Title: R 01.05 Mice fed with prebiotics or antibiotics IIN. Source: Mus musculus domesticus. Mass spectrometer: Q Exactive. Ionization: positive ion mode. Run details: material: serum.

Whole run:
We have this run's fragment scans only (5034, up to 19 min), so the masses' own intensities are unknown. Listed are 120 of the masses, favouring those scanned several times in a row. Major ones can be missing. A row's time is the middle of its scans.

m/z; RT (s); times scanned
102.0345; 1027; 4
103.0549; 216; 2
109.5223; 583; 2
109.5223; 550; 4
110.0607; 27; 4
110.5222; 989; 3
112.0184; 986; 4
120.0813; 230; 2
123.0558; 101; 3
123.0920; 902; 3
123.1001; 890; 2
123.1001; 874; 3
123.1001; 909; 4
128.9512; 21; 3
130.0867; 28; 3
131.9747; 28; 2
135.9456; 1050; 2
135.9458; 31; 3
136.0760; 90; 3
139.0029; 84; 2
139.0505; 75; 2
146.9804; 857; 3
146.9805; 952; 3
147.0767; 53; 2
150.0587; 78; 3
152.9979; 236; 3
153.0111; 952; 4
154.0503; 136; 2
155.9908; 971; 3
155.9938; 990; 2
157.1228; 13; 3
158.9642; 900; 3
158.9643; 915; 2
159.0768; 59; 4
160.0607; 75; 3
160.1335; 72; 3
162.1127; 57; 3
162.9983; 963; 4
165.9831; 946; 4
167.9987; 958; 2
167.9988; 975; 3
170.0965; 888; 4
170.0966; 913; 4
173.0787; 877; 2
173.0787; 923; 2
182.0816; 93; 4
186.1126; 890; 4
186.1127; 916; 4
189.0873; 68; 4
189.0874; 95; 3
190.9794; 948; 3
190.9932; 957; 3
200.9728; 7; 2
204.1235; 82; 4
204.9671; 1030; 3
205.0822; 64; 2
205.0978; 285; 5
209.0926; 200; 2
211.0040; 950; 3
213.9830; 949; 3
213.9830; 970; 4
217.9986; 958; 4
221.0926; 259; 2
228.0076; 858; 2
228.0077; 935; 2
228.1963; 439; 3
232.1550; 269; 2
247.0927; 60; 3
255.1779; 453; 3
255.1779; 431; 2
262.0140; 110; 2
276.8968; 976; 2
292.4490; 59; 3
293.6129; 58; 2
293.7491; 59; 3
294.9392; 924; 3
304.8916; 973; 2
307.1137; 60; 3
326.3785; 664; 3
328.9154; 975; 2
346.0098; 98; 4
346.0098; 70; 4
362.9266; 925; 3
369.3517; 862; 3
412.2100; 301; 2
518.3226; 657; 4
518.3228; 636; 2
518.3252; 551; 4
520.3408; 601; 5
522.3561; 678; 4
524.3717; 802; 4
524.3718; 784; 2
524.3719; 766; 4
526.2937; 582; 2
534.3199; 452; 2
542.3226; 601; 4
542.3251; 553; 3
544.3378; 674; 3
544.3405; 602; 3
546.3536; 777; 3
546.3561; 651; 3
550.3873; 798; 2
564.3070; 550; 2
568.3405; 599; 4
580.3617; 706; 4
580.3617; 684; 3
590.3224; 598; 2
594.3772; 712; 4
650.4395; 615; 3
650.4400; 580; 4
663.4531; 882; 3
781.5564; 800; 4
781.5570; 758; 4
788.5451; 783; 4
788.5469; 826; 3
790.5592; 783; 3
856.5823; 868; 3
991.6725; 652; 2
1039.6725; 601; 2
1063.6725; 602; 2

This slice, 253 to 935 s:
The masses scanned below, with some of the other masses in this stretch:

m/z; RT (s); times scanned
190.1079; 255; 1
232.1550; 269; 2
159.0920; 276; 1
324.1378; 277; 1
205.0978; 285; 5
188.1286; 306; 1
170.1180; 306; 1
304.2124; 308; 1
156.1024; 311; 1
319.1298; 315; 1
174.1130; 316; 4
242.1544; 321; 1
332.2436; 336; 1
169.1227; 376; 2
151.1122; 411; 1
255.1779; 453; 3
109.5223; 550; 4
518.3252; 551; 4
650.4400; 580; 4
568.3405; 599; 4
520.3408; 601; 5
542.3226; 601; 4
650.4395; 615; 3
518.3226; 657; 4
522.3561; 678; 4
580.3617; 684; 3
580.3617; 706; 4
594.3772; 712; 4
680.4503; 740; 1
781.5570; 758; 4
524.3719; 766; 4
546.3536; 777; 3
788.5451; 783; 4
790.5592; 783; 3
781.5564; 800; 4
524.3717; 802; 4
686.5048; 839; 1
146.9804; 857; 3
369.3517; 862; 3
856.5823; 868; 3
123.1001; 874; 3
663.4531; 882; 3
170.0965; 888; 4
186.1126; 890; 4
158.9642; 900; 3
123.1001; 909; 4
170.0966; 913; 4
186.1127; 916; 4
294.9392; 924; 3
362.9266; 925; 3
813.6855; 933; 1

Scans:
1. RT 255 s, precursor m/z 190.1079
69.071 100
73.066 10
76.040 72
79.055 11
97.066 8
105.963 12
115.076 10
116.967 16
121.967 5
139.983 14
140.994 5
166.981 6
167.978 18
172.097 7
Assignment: The ion is C8H16NO4+. (p = 1.00). Likely class: Carboxylic acids and derivatives.
Peaks:
  m/z 69.071 C5H9+
  m/z 73.066 C4H9O+
  m/z 76.040 C2H6NO2+
  m/z 79.055 C6H7+
  m/z 97.066 C6H9O+ loss of C2H7NO3
  m/z 115.076 C6H11O2+ loss of C2H5NO2
  m/z 172.097 C8H14NO3+ loss of H2O

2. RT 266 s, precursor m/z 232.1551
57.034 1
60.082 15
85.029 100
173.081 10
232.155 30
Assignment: The ion is C11H22NO4+. (p = 1.00). Likely class: Fatty Acyls.
Peaks:
  m/z 60.082 C3H10N+
  m/z 85.029 C4H5O2+
  m/z 173.081 C8H13O4+ loss of C3H9N
  m/z 232.155 C11H22NO4+ precursor

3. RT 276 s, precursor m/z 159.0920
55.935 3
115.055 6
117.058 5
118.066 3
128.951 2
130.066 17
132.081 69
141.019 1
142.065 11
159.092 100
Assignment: Ion C10H11N2+, likely [M+H]+ of C10H10N2; structure open. (p = 0.81).
Peaks:
  m/z 115.055 C9H7+ loss of CH4N2
  m/z 118.066 C8H8N+ loss of C2H3N
  m/z 130.066 C9H8N+ loss of CH3N
  m/z 132.081 C9H10N+ loss of HCN
  m/z 142.065 C10H8N+ loss of NH3
  m/z 159.092 C10H11N2+ precursor
Chance of each structure for C10H10N2 [M+H]+:
  1,2,3,4-tetrahydropyrrolo[2,3-b]indole, c1ccc2c3c([nH]c2c1)NCC3, p=15%
  not listed, p=85%

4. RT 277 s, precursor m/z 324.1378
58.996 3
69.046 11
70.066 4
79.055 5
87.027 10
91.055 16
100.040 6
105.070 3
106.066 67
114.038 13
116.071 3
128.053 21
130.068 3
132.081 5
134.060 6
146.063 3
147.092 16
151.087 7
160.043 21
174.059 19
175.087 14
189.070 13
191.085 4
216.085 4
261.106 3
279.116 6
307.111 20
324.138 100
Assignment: The ion is C15H22N3O3S+. (p = 1.00).
Peaks:
  m/z 58.996 C2H3S+
  m/z 69.046 C3H5N2+
  m/z 70.066 C4H8N+
  m/z 79.055 C6H7+
  m/z 87.027 C4H7S+
  m/z 91.055 C7H7+
  m/z 100.040 C4H6NO2+
  m/z 105.070 C8H9+
  m/z 106.066 C7H8N+
  m/z 114.038 C5H8NS+
  m/z 116.071 C5H10NO2+
  m/z 128.053 C6H10NS+
  m/z 132.081 C9H10N+
  m/z 134.060 C8H8NO+
  m/z 147.092 C9H11N2+
  m/z 151.087 C8H11N2O+
  m/z 160.043 C6H10NO2S+
  m/z 174.059 C7H12NO2S+
  m/z 175.087 C10H11N2O+
  m/z 189.070 C7H13N2O2S+
  m/z 191.085 C7H15N2O2S+
  m/z 216.085 C13H14NS+
  m/z 307.111 C15H19N2O3S+ loss of NH3
  m/z 324.138 C15H22N3O3S+ precursor

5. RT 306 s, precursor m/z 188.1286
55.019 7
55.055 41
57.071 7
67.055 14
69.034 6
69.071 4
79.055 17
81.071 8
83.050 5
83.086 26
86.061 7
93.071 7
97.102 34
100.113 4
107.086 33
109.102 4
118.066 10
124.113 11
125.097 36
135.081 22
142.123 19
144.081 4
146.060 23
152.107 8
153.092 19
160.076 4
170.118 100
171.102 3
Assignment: Tentatively 9-amino-9-oxononanoic acid, NC(=O)CCCCCCCC(=O)O (C9H17NO3, [M+H]+). (p = 0.50). Likely class: Fatty Acyls.
Peaks:
  m/z 55.019 C3H3O+
  m/z 55.055 C4H7+
  m/z 57.071 C4H9+
  m/z 67.055 C5H7+
  m/z 69.034 C4H5O+
  m/z 69.071 C5H9+
  m/z 79.055 C6H7+
  m/z 81.071 C6H9+
  m/z 83.050 C5H7O+
  m/z 83.086 C6H11+
  m/z 86.061 C4H8NO+
  m/z 93.071 C7H9+
  m/z 97.102 C7H13+ loss of C2H5NO3
  m/z 100.113 C6H14N+ loss of C3H4O3
  m/z 107.086 C8H11+
  m/z 109.102 C8H13+ loss of CH5NO3
  m/z 118.066 C8H8N+
  m/z 124.113 C8H14N+ loss of CH2O2 + H2O
  m/z 125.097 C8H13O+ loss of CH5NO2
  m/z 135.081 C9H11O+ loss of 2 H2O + NH3
  m/z 142.123 C8H16NO+ loss of CH2O2
  m/z 152.107 C9H14NO+ loss of 2 H2O
  m/z 153.092 C9H13O2+ loss of H2O + NH3
  m/z 170.118 C9H16NO2+ loss of H2O
Chance of each structure for C9H17NO3 [M+H]+:
  9-amino-9-oxononanoic acid, NC(=O)CCCCCCCC(=O)O, p=50%
  8-amino-7-oxononanoic acid, CC(N)C(=O)CCCCCC(=O)O, p=7%
  8-amino-2-methyl-8-oxooctanoic acid, CC(CCCCCC(N)=O)C(=O)O, p=5%
  not listed, p=38%

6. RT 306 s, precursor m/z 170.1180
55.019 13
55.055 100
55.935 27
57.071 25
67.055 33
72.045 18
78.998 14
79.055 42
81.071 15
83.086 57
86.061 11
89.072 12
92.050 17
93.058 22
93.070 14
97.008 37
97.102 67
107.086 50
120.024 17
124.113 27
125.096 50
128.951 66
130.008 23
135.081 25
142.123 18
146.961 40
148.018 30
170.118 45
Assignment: Elutes with scan 5, and together they fit one molecule, C9H17NO3, as [M+H]+ there and [M+H-H2O]+ here. The ion is then C9H16NO2+.
Peaks:
  m/z 55.019 C3H3O+
  m/z 55.055 C4H7+
  m/z 57.071 C4H9+
  m/z 67.055 C5H7+
  m/z 72.045 C3H6NO+ loss of C6H10O
  m/z 79.055 C6H7+ loss of C3H9NO2
  m/z 81.071 C6H9+ loss of C3H7NO2
  m/z 83.086 C6H11+ loss of C3H5NO2
  m/z 86.061 C4H8NO+ loss of C5H8O
  m/z 92.050 C6H6N+
  m/z 93.058 C6H7N+•
  m/z 93.070 C7H9+ loss of C2H7NO2
  m/z 97.102 C7H13+ loss of C2H3NO2
  m/z 107.086 C8H11+ loss of CH5NO2
  m/z 124.113 C8H14N+ loss of CH2O2
  m/z 125.096 C8H13O+ loss of CH3NO
  m/z 135.081 C9H11O+ loss of H2O + NH3
  m/z 142.123 C8H16NO+ loss of CO
  m/z 170.118 C9H16NO2+ precursor

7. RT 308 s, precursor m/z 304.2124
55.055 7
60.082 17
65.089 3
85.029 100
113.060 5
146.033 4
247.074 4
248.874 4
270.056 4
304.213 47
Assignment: Fragments are those of a acylcarnitine. Mass fits CAR 8:0;O, C15H29NO5, as [M+H]+.
Peaks:
  m/z 55.055 C4H7+
  m/z 60.082 C3H10N+
  m/z 85.029 C4H5O2+
  m/z 113.060 C6H9O2+
  m/z 304.213 C15H30NO5+ precursor

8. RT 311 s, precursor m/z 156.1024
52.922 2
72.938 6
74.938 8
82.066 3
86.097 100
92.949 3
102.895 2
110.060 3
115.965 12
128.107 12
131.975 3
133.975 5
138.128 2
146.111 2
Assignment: The ion is C8H14NO2+. (p = 0.99).
Peaks:
  m/z 86.097 C5H12N+ loss of C3H2O2
  m/z 128.107 C7H14NO+ loss of CO
Chance of each structure for C8H15NO3 [M+H-H2O]+:
  N-acetyl-l-leucine, CC(=O)NC(CC(C)C)C(=O)O, p=23%
  N-acetyl-d-norleucine, CCCCC(NC(C)=O)C(=O)O, p=11%
  N-Acetyl-allo-isoleucine, CCC(C)C(NC(C)=O)C(=O)O, p=7%
  not listed, p=59%

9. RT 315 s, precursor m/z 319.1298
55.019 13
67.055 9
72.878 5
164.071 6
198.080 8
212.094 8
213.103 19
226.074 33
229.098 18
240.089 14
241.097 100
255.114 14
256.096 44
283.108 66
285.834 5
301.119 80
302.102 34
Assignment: Ion C16H19N2O5+, likely [M+H]+ of C16H18N2O5; structure open. (p = 0.97).
Peaks:
  m/z 55.019 C3H3O+
  m/z 67.055 C5H7+
  m/z 164.071 C9H10NO2+
  m/z 212.094 C10H14NO4+
  m/z 213.103 C13H13N2O+
  m/z 229.098 C13H13N2O2+ loss of C3H6O3
  m/z 241.097 C14H13N2O2+ loss of C2H6O3
  m/z 255.114 C15H15N2O2+ loss of CH2O2 + H2O
  m/z 283.108 C16H15N2O3+ loss of 2 H2O
Chance of each structure for C16H18N2O5 [M+H]+:
  C=CC1=C(C)C(=O)NC1(O)C=C1NC(=O)C(CCC(=O)O)=C1C, p=19%
  C=CC1=C(C)C(=O)NC1=CC1(O)NC(=O)C(CCC(=O)O)=C1C, p=8%
  C=CC1=C(C)C(O)(C=C2NC(=O)C(CCC(=O)O)=C2C)NC1=O, p=6%
  not listed, p=67%

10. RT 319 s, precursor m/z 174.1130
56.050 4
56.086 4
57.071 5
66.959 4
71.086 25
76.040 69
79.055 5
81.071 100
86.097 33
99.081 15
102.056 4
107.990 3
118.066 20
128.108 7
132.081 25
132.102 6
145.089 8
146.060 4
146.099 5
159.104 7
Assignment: Ion C8H16NO3+, likely [M+H]+ of C8H15NO3; structure open. (p = 0.96).
Peaks:
  m/z 56.050 C3H6N+
  m/z 57.071 C4H9+
  m/z 71.086 C5H11+
  m/z 76.040 C2H6NO2+ loss of C6H10O
  m/z 79.055 C6H7+
  m/z 81.071 C6H9+ loss of C2H7NO3
  m/z 86.097 C5H12N+ loss of C3H4O3
  m/z 99.081 C6H11O+ loss of C2H5NO2
  m/z 102.056 C4H8NO2+ loss of C4H8O
  m/z 128.108 C7H14NO+ loss of CH2O2
  m/z 132.102 C6H14NO2+ loss of C2H2O

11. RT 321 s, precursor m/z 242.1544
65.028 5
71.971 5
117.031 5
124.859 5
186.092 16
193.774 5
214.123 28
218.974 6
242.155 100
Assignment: The ion is C16H20NO+. (p = 0.93).
Peaks:
  m/z 186.092 C12H12NO+ loss of C4H8
  m/z 214.123 C14H16NO+ loss of C2H4
  m/z 242.155 C16H20NO+ precursor

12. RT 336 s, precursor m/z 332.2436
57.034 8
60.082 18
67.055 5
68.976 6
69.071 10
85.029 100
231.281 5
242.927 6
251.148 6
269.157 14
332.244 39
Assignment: acylcarnitine; CAR 10:0;O; C17H33NO5; [M+H]+.
Peaks:
  m/z 57.034 C3H5O+
  m/z 60.082 C3H10N+
  m/z 67.055 C5H7+
  m/z 69.071 C5H9+
  m/z 85.029 C4H5O2+
  m/z 332.244 C17H34NO5+ precursor

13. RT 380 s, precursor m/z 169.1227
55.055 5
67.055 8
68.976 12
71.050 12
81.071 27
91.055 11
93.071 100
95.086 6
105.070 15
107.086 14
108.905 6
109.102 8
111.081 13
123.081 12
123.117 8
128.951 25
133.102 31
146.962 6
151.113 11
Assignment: Ion C10H17O2+, likely [M+H]+ of C10H16O2; structure open. (p = 0.89).
Peaks:
  m/z 55.055 C4H7+
  m/z 67.055 C5H7+
  m/z 71.050 C4H7O+ loss of C6H10O
  m/z 81.071 C6H9+ loss of C4H8O2
  m/z 91.055 C7H7+
  m/z 93.071 C7H9+ loss of C3H8O2
  m/z 95.086 C7H11+ loss of C3H6O2
  m/z 105.070 C8H9+
  m/z 107.086 C8H11+ loss of C2H6O2
  m/z 109.102 C8H13+ loss of C2H4O2
  m/z 111.081 C7H11O+ loss of C3H6O
  m/z 123.081 C8H11O+ loss of C2H6O
  m/z 123.117 C9H15+ loss of CH2O2
  m/z 133.102 C10H13+ loss of 2 H2O
  m/z 151.113 C10H15O+ loss of H2O

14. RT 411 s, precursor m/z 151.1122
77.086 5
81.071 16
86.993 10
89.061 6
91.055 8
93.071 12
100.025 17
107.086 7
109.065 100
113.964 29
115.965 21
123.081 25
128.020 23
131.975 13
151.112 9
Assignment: The ion is C10H15O+. (p = 1.00). Likely class: Prenol lipids.
Peaks:
  m/z 81.071 C6H9+ loss of C4H6O
  m/z 91.055 C7H7+ loss of C3H8O
  m/z 93.071 C7H9+ loss of C3H6O
  m/z 107.086 C8H11+ loss of C2H4O
  m/z 109.065 C7H9O+ loss of C3H6
  m/z 123.081 C8H11O+ loss of C2H4
  m/z 151.112 C10H15O+ precursor
Chance of each structure:
  2-Methyl-5-(prop-1-en-2-yl)cyclohex-3-enone, C=C(C)C1C=CC(C)C(=O)C1 as [M+H]+, p=27%
  4-hydroxy-2-methyl-4-propan-2-ylcyclohex-2-en-1-one, CC1=CC(O)(C(C)C)CCC1=O as [M+H-H2O]+, p=8%
  1s-(-)-Verbenone, CC1=CC(=O)C2CC1C2(C)C as [M+H]+, p=6%
  not listed, p=59%

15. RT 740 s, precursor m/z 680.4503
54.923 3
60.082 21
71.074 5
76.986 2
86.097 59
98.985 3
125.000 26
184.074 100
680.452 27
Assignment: The ion is C34H67NO10P+. (p = 0.99). Likely class: Glycerophospholipids.
Peaks:
  m/z 60.082 C3H10N+
  m/z 86.097 C5H12N+
  m/z 125.000 C2H6O4P+
  m/z 184.074 C5H15NO4P+
  m/z 680.452 C34H67NO10P+ precursor

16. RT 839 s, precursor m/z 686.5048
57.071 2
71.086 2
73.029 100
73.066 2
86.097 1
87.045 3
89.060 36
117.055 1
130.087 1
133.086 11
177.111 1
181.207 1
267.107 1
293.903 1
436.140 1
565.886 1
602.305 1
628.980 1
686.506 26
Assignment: Ion C34H72NO12+, likely [M+NH4]+ of C34H68O12; structure open. (p = 0.96). Likely class: Carboxylic acids and derivatives.
Peaks:
  m/z 73.029 C3H5O2+
  m/z 89.060 C4H9O2+
  m/z 133.086 C6H13O3+
  m/z 686.506 C34H72NO12+ precursor
Chance of each structure for C34H68O12 [M+NH4]+:
  CCCCCCCCCCCCCOCCOCCOCCOCCOCCOCCOCCOCCOCCOCCC(=O)O, p=17%
  CCCCCCCCCCCCCOCCOCCOCCOCCOCCOCCOCCOCCOCCOCCOC=O (in silico), p=12%
  not listed, p=71%

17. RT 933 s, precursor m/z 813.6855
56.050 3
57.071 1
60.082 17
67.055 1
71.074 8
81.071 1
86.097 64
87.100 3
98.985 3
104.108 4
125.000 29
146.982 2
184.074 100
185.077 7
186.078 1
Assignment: Lipid SM 42:2;O2 (C47H93N2O6P, [M+H]+); chains and positions are not fixed. (p = 1.00).
Peaks:
  m/z 60.082 C3H10N+
  m/z 86.097 C5H12N+
  m/z 125.000 C2H6O4P+
  m/z 184.074 C5H15NO4P+

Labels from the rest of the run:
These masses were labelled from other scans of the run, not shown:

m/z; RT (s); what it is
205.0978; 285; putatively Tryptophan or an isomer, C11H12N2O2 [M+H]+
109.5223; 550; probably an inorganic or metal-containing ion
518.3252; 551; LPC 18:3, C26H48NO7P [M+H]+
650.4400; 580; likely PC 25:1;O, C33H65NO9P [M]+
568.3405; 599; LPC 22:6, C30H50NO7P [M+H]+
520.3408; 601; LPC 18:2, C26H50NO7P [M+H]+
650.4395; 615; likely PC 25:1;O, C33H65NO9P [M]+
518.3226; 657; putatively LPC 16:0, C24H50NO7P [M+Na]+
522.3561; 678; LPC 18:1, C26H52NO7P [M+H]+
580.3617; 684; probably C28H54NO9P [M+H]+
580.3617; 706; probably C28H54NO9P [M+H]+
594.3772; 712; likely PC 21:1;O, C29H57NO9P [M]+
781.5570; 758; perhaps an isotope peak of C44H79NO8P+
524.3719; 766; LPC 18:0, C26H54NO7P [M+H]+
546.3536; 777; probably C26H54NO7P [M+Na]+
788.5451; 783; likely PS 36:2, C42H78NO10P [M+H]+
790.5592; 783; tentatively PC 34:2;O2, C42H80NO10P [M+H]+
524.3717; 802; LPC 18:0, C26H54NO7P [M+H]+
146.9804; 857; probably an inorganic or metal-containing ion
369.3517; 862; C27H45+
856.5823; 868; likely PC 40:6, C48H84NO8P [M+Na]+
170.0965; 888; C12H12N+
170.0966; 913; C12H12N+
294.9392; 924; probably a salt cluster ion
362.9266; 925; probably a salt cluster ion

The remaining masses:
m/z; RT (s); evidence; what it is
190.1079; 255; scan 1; C8H16NO4+
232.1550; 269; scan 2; C11H22NO4+
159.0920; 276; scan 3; probably C10H10N2 [M+H]+
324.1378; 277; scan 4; C15H22N3O3S+
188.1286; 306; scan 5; tentatively 9-amino-9-oxononanoic acid, C9H17NO3 [M+H]+
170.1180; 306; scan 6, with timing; probably [M+H-H2O]+ of the molecule that gives 188.1286 (tentatively 9-amino-9-oxononanoic acid)
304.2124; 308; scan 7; CAR 8:0;O, C15H29NO5 [M+H]+
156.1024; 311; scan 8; C8H14NO2+
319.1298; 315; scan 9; probably C16H18N2O5 [M+H]+
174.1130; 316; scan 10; probably C8H15NO3 [M+H]+
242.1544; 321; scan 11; C16H20NO+
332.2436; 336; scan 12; CAR 10:0;O, C17H33NO5 [M+H]+
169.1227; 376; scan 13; probably C10H16O2 [M+H]+
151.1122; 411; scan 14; C10H15O+
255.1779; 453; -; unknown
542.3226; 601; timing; probably [M+Na]+ of the molecule that gives 520.3408 (LPC 18:2)
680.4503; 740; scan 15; C34H67NO10P+
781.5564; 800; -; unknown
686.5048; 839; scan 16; probably C34H68O12 [M+NH4]+
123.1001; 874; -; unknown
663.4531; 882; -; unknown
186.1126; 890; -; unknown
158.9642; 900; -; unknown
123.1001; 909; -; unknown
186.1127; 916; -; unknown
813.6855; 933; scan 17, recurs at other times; SM 42:2;O2, C47H93N2O6P [M+H]+ (perhaps background, or a peak's tail)

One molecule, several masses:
- At 306 s, 2 masses probably come from one molecule, tentatively 9-amino-9-oxononanoic acid (C9H17NO3): 188.1286 [M+H]+ and 170.1180 [M+H-H2O]+.
- At 601 s, 2 masses probably come from one molecule, LPC 18:2 (C26H50NO7P): 520.3408 [M+H]+ and 542.3226 [M+Na]+.